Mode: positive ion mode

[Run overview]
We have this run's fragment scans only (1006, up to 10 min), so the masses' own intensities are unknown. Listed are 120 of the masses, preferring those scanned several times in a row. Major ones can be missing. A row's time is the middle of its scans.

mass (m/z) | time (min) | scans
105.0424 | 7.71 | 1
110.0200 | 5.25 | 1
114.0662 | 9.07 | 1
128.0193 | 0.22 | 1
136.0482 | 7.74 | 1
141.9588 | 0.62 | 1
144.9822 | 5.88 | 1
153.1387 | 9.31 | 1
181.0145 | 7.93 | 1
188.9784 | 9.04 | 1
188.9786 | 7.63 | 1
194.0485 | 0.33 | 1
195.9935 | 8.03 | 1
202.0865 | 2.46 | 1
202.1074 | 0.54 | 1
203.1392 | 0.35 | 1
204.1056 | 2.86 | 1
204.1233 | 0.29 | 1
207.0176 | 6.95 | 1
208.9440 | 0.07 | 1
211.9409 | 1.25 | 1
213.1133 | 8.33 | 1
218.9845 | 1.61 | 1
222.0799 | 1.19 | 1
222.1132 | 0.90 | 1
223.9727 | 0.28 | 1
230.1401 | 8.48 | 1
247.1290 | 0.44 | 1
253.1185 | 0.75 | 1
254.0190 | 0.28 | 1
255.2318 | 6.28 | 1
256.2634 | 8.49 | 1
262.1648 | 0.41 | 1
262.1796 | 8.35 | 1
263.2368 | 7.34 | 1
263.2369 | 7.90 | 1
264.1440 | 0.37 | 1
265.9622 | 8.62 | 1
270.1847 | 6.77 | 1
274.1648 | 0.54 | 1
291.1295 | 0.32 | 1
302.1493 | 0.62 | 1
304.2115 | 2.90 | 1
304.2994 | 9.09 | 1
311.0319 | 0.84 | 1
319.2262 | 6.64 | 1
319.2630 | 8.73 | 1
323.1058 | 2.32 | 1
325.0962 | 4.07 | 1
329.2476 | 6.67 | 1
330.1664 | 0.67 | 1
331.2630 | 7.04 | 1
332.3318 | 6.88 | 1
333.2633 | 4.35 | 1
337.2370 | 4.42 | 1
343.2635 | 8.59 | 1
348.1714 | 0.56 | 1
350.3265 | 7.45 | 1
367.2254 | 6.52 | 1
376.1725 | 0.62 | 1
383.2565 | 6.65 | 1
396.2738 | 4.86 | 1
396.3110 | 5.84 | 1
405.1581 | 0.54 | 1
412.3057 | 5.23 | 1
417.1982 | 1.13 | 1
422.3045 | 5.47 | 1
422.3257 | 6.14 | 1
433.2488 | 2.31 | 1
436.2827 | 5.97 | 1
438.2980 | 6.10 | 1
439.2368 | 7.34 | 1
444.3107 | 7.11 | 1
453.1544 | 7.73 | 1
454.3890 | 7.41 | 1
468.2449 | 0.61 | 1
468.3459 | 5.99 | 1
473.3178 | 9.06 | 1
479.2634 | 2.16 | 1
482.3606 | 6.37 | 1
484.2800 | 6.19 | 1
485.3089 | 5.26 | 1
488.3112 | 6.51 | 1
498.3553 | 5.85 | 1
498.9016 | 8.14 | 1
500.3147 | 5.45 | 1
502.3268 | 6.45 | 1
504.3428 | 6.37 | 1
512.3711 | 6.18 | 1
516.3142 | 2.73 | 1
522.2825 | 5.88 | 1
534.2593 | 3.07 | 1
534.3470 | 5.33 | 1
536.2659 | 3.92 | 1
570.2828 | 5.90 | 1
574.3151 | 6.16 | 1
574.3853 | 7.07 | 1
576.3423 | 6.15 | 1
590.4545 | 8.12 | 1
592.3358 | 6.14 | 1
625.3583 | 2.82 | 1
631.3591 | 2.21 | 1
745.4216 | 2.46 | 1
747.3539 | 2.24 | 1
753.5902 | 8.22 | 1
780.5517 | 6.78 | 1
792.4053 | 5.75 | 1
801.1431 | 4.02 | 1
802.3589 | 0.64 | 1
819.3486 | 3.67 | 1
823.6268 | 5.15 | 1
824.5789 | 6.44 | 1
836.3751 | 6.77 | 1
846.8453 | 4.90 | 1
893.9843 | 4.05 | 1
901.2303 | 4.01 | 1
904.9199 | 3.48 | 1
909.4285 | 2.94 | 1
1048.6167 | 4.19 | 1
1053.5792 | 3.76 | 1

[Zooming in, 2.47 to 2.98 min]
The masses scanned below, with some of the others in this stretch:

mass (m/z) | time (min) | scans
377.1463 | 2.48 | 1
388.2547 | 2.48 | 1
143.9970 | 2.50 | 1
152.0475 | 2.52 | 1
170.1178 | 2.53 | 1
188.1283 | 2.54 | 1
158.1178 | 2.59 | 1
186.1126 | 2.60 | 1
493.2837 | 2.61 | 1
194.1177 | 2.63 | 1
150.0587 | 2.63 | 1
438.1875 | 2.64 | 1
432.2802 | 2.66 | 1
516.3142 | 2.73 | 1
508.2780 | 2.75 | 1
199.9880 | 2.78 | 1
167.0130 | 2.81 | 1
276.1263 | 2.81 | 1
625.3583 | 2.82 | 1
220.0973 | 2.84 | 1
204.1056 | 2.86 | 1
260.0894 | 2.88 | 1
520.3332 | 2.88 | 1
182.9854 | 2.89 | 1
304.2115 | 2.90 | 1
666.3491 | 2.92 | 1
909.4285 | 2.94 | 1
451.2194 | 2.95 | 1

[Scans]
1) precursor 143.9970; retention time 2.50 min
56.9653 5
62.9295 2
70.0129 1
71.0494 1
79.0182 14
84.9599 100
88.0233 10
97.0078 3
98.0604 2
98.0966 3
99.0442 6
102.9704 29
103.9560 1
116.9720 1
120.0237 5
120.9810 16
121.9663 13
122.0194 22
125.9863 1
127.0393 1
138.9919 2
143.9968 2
Reads as inorganic or metal-containing ion. (p = 0.80)

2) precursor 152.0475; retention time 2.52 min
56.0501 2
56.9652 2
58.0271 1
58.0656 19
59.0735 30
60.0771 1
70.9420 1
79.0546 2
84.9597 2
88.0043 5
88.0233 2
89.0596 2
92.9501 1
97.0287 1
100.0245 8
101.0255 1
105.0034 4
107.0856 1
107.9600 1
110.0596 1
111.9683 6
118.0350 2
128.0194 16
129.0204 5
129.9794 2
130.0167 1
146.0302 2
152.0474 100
Tentative composition C6H11KNO+. Another ion of the same compound would help confirm this. (p = 0.82).
Peak formulas, by exact mass: 152.0474 C6H11KNO+ (precursor) | 79.0546 C6H7+ | 58.0656 C3H8N+ (C3H3KO lost) | 56.0501 C3H6N+ (C3H5KO lost)

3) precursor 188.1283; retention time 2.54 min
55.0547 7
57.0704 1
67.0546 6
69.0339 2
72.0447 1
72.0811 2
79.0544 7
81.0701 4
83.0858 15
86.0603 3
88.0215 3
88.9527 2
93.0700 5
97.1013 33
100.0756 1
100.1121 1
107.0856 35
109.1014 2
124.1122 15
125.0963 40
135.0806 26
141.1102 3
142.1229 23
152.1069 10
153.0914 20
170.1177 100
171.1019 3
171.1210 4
[M+H]+ of C9H17NO3; best candidate, uncertain: 9-amino-9-oxononanoic acid, NC(=O)CCCCCCCC(=O)O. (p = 0.53). Likely class: Fatty Acyls.
Possible structures for C9H17NO3 [M+H]+ (probability): 9-amino-9-oxononanoic acid, NC(=O)CCCCCCCC(=O)O (0.53) | 8-amino-7-oxononanoic acid, CC(N)C(=O)CCCCCC(=O)O (0.07) | 8-amino-2-methyl-8-oxooctanoic acid, CC(CCCCCC(N)=O)C(=O)O (0.05) | not listed (0.35)
Peak formulas, by exact mass: 170.1177 C9H16NO2+ (H2O lost) | 153.0914 C9H13O2+ (H2O + NH3 lost) | 152.1069 C9H14NO+ (2 H2O lost) | 142.1229 C8H16NO+ (CH2O2 lost) | 135.0806 C9H11O+ (2 H2O + NH3 lost) | 125.0963 C8H13O+ (CH5NO2 lost) | 124.1122 C8H14N+ (CH2O2 + H2O lost) | 107.0856 C8H11+ | 97.1013 C7H13+ (C2H5NO3 lost) | 93.0700 C7H9+ | 83.0858 C6H11+ | 81.0701 C6H9+ | 79.0544 C6H7+ | 67.0546 C5H7+ | 55.0547 C4H7+

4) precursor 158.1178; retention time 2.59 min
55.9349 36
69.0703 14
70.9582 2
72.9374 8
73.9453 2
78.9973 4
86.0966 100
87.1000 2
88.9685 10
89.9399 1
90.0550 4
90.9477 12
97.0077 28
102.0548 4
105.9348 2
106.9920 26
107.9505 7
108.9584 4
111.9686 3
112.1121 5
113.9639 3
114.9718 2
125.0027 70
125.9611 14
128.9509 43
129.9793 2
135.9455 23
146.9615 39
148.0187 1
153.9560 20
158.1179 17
Ion formula C8H16NO2+; adduct and structure open. This scan alone may not settle the call. Some main peaks are unassigned, so the spectrum may be mixed.

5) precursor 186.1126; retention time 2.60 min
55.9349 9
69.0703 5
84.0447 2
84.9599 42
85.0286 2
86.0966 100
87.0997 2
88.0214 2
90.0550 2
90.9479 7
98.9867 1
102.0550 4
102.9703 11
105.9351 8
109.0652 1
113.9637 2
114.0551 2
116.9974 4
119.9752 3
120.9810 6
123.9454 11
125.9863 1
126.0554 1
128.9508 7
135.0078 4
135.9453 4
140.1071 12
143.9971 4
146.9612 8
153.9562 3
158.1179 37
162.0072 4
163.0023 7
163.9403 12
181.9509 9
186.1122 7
Ion formula C9H16NO3+; adduct and structure open. This scan alone may not settle the call. (p = 0.97).
Peak formulas, by exact mass: 186.1122 C9H16NO3+ (precursor) | 158.1179 C8H16NO2+ (CO lost) | 140.1071 C8H14NO+ (CH2O2 lost) | 102.0550 C4H8NO2+ (C5H8O lost) | 86.0966 C5H12N+ | 69.0703 C5H9+

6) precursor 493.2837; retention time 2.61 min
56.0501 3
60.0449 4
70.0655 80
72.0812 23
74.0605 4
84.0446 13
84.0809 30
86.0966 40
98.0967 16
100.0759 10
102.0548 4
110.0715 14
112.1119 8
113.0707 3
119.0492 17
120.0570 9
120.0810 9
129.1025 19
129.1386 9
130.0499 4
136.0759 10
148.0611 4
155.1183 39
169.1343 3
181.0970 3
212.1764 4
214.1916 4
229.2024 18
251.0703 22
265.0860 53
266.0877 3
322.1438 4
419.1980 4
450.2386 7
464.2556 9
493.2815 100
Tentative composition C28H37N4O4+. (p = 0.50).
Possible structures for C28H36N4O4 [M+H]+ (probability): O=C1C2c3cc(ccc3OC2c2ccc(O)cc2)C2CC(O)=NCCCN1CCCCNCCCN2 (0.21) | not listed (0.79)
Peak formulas, by exact mass: 493.2815 C28H37N4O4+ (precursor) | 464.2556 C27H34N3O4+ (CH3N lost) | 450.2386 C26H32N3O4+ (C2H5N lost) | 419.1980 C25H27N2O4+ (C3H10N2 lost) | 322.1438 C20H20NO3+ | 265.0860 C17H13O3+ | 251.0703 C16H11O3+ | 229.2024 C11H25N4O+ | 214.1916 C11H24N3O+ | 212.1764 C11H22N3O+ | 181.0970 C9H13N2O2+ | 155.1183 C8H15N2O+ | 148.0611 C5H10NO4+ | 136.0759 C8H10NO+ | 130.0499 C5H8NO3+ | 129.1386 C7H17N2+ | 129.1025 C6H13N2O+ | 120.0810 C8H10N+ | 120.0570 C8H8O+• | 119.0492 C8H7O+ | 113.0707 C5H9N2O+ | 112.1119 C7H14N+ | 110.0715 C5H8N3+ | 102.0548 C4H8NO2+ | 100.0759 C5H10NO+ | 98.0967 C6H12N+ | 86.0966 C5H12N+ | 84.0809 C5H10N+ | 84.0446 C4H6NO+ | 74.0605 C3H8NO+ | 72.0812 C4H10N+ | 70.0655 C4H8N+ | 60.0449 C2H6NO+

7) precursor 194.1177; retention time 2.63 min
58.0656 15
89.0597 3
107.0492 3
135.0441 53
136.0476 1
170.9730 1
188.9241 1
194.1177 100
[M]+ of C11H16NO2; best candidate, uncertain: (4-carboxyphenyl)methyl-trimethylazanium, C[N+](C)(C)Cc1ccc(C(=O)O)cc1. (p = 0.58).
Possible structures for C11H16NO2 [M]+ (probability): (4-carboxyphenyl)methyl-trimethylazanium, C[N+](C)(C)Cc1ccc(C(=O)O)cc1 (0.58) | (3-carboxyphenyl)methyl-trimethylazanium, C[N+](C)(C)Cc1cccc(C(=O)O)c1 (0.06) | not listed (0.36)
Peak formulas, by exact mass: 194.1177 C11H16NO2+ (precursor) | 135.0441 C8H7O2+ (C3H9N lost) | 107.0492 C7H7O+ (C4H9NO lost) | 58.0656 C3H8N+

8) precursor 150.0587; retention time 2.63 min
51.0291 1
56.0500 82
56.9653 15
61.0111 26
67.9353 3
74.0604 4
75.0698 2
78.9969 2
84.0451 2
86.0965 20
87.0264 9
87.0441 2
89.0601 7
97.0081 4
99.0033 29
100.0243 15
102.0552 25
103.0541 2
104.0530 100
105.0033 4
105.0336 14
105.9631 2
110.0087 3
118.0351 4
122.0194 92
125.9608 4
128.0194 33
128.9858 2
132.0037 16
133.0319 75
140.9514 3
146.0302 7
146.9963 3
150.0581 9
Likely Methionine, CSCCC(N)C(=O)O or a close isomer (C5H11NO2S, [M+H]+). (p = 0.72).
Possible structures for C5H11NO2S [M+H]+ (probability): Methionine, CSCCC(N)C(=O)O (0.46) | not listed (0.54)
Peak formulas, by exact mass: 150.0581 C5H12NO2S+ (precursor) | 133.0319 C5H9O2S+ (NH3 lost) | 104.0530 C4H10NS+ (CH2O2 lost) | 102.0552 C4H8NO2+ (CH4S lost) | 89.0601 C4H9O2+ (CH3NS lost) | 87.0264 C4H7S+ (CH5NO2 lost) | 86.0965 C5H12N+ (O2S lost) | 74.0604 C3H8NO+ (C2H4OS lost) | 61.0111 C2H5S+ (C3H7NO2 lost) | 56.0500 C3H6N+ (C2H6O2S lost)

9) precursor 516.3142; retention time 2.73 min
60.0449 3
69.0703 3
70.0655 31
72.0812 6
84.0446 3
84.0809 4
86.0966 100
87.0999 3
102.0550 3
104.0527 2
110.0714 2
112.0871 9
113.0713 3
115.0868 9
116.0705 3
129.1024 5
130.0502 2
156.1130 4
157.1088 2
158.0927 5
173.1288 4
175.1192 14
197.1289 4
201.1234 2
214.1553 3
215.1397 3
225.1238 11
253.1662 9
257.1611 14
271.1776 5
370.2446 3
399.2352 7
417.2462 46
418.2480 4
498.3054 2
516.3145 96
Likely formula C22H41N7O7 ([M+H]+, ion C22H42N7O7+). (p = 0.84).
Peak formulas, by exact mass: 516.3145 C22H42N7O7+ (precursor) | 417.2462 C17H33N6O6+ (C5H9NO lost) | 399.2352 C17H31N6O5+ | 271.1776 C12H23N4O3+ | 257.1611 C11H21N4O3+ | 253.1662 C12H21N4O2+ | 225.1238 C11H17N2O3+ | 175.1192 C6H15N4O2+ | 158.0927 C6H12N3O2+ | 156.1130 C7H14N3O+ | 129.1024 C6H13N2O+ | 115.0868 C5H11N2O+ | 112.0871 C5H10N3+ | 86.0966 C5H12N+ | 72.0812 C4H10N+ | 70.0655 C4H8N+

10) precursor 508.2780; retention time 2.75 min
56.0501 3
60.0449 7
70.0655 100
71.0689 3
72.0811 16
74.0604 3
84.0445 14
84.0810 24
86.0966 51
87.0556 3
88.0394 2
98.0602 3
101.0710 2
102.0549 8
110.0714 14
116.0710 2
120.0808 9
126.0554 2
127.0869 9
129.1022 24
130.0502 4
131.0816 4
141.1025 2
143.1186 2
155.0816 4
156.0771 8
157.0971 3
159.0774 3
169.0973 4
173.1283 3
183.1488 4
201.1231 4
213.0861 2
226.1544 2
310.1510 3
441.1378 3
Tentative composition C24H38N5O7+. This scan alone may not settle the call. (p = 0.90).
Peak formulas, by exact mass: 201.1231 C9H17N2O3+ | 183.1488 C10H19N2O+ | 156.0771 C6H10N3O2+ | 130.0502 C5H8NO3+ | 129.1022 C6H13N2O+ | 127.0869 C6H11N2O+ | 120.0808 C8H10N+ | 110.0714 C5H8N3+ | 102.0549 C4H8NO2+ | 86.0966 C5H12N+ | 84.0810 C5H10N+ | 84.0445 C4H6NO+ | 72.0811 C4H10N+ | 70.0655 C4H8N+ | 60.0449 C2H6NO+

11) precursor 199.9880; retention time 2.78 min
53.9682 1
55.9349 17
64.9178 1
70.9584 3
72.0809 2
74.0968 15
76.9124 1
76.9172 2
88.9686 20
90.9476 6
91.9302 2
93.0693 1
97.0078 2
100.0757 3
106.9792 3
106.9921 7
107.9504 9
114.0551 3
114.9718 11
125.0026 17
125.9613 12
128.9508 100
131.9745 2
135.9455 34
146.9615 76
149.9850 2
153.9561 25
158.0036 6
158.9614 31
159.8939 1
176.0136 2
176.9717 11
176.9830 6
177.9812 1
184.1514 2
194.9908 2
Reads as inorganic or metal-containing ion. (p = 0.80)

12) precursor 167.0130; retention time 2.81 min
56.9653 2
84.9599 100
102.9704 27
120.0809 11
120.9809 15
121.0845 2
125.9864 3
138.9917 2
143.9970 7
Likely calcium adduct ion: CaC5H7N2O2+. (p = 0.86)

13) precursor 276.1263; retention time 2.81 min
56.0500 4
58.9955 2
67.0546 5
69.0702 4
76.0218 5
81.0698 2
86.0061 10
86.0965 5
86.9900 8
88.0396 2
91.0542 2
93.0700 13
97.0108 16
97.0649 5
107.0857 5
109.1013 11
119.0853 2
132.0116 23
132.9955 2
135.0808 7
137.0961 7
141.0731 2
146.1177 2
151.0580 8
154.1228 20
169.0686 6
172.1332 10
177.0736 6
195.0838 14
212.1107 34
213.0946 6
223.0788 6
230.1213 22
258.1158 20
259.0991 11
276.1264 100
[M+H]+ of C12H21NO4S; best candidate, uncertain: 2-(7-carboxyheptyl)-1,3-thiazolidine-4-carboxylic acid, O=C(O)CCCCCCCC1NC(C(=O)O)CS1. (p = 0.68).
Possible structures for C12H21NO4S [M+H]+ (probability): 2-(7-carboxyheptyl)-1,3-thiazolidine-4-carboxylic acid, O=C(O)CCCCCCCC1NC(C(=O)O)CS1 (0.68) | not listed (0.32)
Peak formulas, by exact mass: 276.1264 C12H22NO4S+ (precursor) | 259.0991 C12H19O4S+ (NH3 lost) | 258.1158 C12H20NO3S+ (H2O lost) | 230.1213 C11H20NO2S+ (CH2O2 lost) | 223.0788 C12H15O2S+ (2 H2O + NH3 lost) | 213.0946 C11H17O2S+ (CH5NO2 lost) | 212.1107 C11H18NOS+ (CH2O2 + H2O lost) | 195.0838 C11H15OS+ | 177.0736 C11H13S+ | 172.1332 C9H18NO2+ | 169.0686 C9H13OS+ | 154.1228 C9H16NO+ | 151.0580 C9H11S+ | 146.1177 C7H16NO2+ | 141.0731 C8H13S+ | 137.0961 C9H13O+ | 135.0808 C9H11O+ | 132.9955 C4H5O3S+ | 132.0116 C4H6NO2S+ | 119.0853 C9H11+ | 109.1013 C8H13+ | 107.0857 C8H11+ | 97.0649 C6H9O+ | 97.0108 C5H5S+ | 93.0700 C7H9+ | 91.0542 C7H7+ | 88.0396 C3H6NO2+ | 86.9900 C3H3OS+ | 86.0965 C5H12N+ | 86.0061 C3H4NS+ | 81.0698 C6H9+ | 76.0218 C2H6NS+ | 69.0702 C5H9+ | 67.0546 C5H7+ | 58.9955 C2H3S+ | 56.0500 C3H6N+

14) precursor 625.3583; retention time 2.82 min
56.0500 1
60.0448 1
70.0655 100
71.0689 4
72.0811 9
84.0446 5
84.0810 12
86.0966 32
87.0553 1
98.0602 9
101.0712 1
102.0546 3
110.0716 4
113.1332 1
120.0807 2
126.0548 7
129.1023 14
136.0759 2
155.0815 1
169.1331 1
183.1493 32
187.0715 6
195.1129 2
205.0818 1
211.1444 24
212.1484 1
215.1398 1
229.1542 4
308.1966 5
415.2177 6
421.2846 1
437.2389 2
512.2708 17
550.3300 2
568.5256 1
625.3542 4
Likely formula C29H48N6O9 ([M+H]+, ion C29H49N6O9+). (p = 0.89). Likely class: Polypeptides.
Peak formulas, by exact mass: 625.3542 C29H49N6O9+ (precursor) | 512.2708 C23H38N5O8+ | 415.2177 C18H31N4O7+ | 308.1966 C16H26N3O3+ | 211.1444 C11H19N2O2+ | 187.0715 C7H11N2O4+ | 183.1493 C10H19N2O+ | 129.1023 C6H13N2O+ | 126.0548 C6H8NO2+ | 110.0716 C5H8N3+ | 98.0602 C5H8NO+ | 86.0966 C5H12N+ | 84.0810 C5H10N+ | 84.0446 C4H6NO+ | 72.0811 C4H10N+ | 70.0655 C4H8N+

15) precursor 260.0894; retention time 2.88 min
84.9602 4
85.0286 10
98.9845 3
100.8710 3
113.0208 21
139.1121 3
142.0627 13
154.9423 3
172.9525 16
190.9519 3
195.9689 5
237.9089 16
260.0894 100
[M+Na]+ of C12H15NO4; a weak lead is N-lactoyl-phenylalanine, CC(O)C(=O)NC(Cc1ccccc1)C(=O)O or something close to it. This scan alone may not settle the call. (p = 0.66).
Possible structures for C12H15NO4 [M+Na]+ (probability): N-lactoyl-phenylalanine, CC(O)C(=O)NC(Cc1ccccc1)C(=O)O (0.41) | 2-(ethoxycarbonylamino)-3-phenylpropanoic acid, CCOC(=O)NC(Cc1ccccc1)C(=O)O (0.04) | 2-[(2-methoxyacetyl)amino]-3-phenylpropanoic acid, COCC(=O)NC(Cc1ccccc1)C(=O)O (0.03) | 3-hydroxypropionyl phenylalanine, O=C(CCO)NC(Cc1ccccc1)C(=O)O (0.03) | not listed (0.49)
Peak formulas, by exact mass: 260.0894 C12H15NNaO4+ (precursor) | 142.0627 C8H9NNa+ | 139.1121 C9H15O+ | 113.0208 C3H6NaO3+ | 85.0286 C4H5O2+

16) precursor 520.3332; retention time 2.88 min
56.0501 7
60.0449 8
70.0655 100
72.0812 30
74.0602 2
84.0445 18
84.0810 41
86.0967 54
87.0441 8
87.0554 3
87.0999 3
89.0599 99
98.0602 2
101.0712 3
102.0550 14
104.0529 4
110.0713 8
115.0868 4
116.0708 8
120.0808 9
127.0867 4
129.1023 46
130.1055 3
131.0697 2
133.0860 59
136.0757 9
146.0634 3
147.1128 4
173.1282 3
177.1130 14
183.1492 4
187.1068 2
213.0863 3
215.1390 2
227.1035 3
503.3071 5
Tentative composition C22H50NO12+. (p = 0.81).
Peak formulas, by exact mass: 503.3071 C22H47O12+ (NH3 lost) | 177.1130 C8H17O4+ | 133.0860 C6H13O3+ | 89.0599 C4H9O2+ | 87.0441 C4H7O2+

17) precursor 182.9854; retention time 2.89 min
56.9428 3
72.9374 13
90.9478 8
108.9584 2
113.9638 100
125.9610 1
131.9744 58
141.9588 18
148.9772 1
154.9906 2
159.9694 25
Reads as inorganic or metal-containing ion. (p = 0.80)

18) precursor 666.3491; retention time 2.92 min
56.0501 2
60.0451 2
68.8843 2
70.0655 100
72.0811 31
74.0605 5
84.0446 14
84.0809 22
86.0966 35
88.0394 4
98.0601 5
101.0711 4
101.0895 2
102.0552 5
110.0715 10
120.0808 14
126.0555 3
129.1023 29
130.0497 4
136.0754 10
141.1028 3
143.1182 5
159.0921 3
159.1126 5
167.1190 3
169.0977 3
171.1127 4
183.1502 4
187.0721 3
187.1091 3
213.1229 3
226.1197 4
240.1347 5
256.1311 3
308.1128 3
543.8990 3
Tentative composition C27H52N7O10S+. Another ion of the same compound would help confirm this. (p = 0.62).
Peak formulas, by exact mass: 240.1347 C11H18N3O3+ | 171.1127 C8H15N2O2+ | 159.1126 C7H15N2O2+ | 143.1182 C7H15N2O+ | 136.0754 C8H10NO+ | 130.0497 C5H8NO3+ | 129.1023 C6H13N2O+ | 120.0808 C8H10N+ | 110.0715 C5H8N3+ | 102.0552 C4H8NO2+ | 98.0601 C5H8NO+ | 88.0394 C3H6NO2+ | 86.0966 C5H12N+ | 84.0809 C5H10N+ | 84.0446 C4H6NO+ | 74.0605 C3H8NO+ | 72.0811 C4H10N+ | 70.0655 C4H8N+

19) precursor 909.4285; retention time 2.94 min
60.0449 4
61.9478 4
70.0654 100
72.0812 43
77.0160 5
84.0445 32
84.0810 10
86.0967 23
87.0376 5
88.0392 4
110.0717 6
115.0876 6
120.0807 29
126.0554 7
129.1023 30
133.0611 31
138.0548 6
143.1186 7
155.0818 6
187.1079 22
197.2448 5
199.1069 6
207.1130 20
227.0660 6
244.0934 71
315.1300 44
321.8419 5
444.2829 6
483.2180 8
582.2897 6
By mass alone: 155.0818 C7H11N2O2+, 143.1186 C7H15N2O+, 129.1023 C6H13N2O+, 126.0554 C6H8NO2+, 120.0807 C8H10N+, 86.0967 C5H12N+, 84.0810 C5H10N+, 84.0445 C4H6NO+, 72.0812 C4H10N+, 70.0654 C4H8N+. Possible markers: 120.0807 (phenylalanine immonium), 86.0967 (leucine or isoleucine immonium), 84.0445 (glutamate or glutamine fragment).

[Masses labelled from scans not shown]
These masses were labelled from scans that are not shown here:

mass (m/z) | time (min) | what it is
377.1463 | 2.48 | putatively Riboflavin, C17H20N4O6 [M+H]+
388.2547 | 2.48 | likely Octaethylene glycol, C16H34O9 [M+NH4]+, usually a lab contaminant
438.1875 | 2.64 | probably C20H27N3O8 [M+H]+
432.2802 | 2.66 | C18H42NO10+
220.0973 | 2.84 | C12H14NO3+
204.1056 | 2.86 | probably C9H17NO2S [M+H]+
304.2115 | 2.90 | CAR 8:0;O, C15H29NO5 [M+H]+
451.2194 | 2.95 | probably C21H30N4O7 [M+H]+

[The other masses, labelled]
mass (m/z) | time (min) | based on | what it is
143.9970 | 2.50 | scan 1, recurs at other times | probably an inorganic or metal-containing ion (perhaps background, or a peak's tail)
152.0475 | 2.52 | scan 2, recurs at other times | tentatively C6H11KNO+ (perhaps background, or a peak's tail)
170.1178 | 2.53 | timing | probably [M+H-H2O]+ of the molecule that gives 188.1283 (tentatively 9-amino-9-oxononanoic acid)
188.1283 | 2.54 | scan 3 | tentatively 9-amino-9-oxononanoic acid, C9H17NO3 [M+H]+
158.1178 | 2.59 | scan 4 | probably C8H16NO2+ (the spectrum may be mixed)
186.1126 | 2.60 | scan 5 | probably C9H16NO3+
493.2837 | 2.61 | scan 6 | tentatively C28H37N4O4+
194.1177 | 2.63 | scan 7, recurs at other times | tentatively (4-carboxyphenyl)methyl-trimethylazanium, C11H16NO2 [M]+, usually a lab contaminant (perhaps background, or a peak's tail)
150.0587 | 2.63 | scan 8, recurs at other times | likely Methionine or an isomer, C5H11NO2S [M+H]+ (perhaps background, or a peak's tail)
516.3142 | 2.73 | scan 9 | probably C22H41N7O7 [M+H]+
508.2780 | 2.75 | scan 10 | tentatively C24H38N5O7+
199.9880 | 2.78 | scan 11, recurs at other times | probably an inorganic or metal-containing ion (perhaps background, or a peak's tail)
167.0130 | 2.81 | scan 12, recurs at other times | probably a calcium adduct ion (perhaps background, or a peak's tail)
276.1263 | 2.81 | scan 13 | tentatively 2-(7-carboxyheptyl)-1,3-thiazolidine-4-carboxylic acid, C12H21NO4S [M+H]+
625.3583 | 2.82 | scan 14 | probably C29H48N6O9 [M+H]+
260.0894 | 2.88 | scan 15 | tentatively N-lactoyl-phenylalanine or an isomer, C12H15NO4 [M+Na]+
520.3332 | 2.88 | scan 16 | tentatively C22H50NO12+
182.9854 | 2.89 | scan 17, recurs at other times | probably an inorganic or metal-containing ion (perhaps background, or a peak's tail)
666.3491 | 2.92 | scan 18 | tentatively C27H52N7O10S+
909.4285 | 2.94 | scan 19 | unknown

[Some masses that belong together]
- At 2.54 min, 2 masses probably come from one molecule, tentatively 9-amino-9-oxononanoic acid (C9H17NO3): 188.1283 [M+H]+ and 170.1178 [M+H-H2O]+.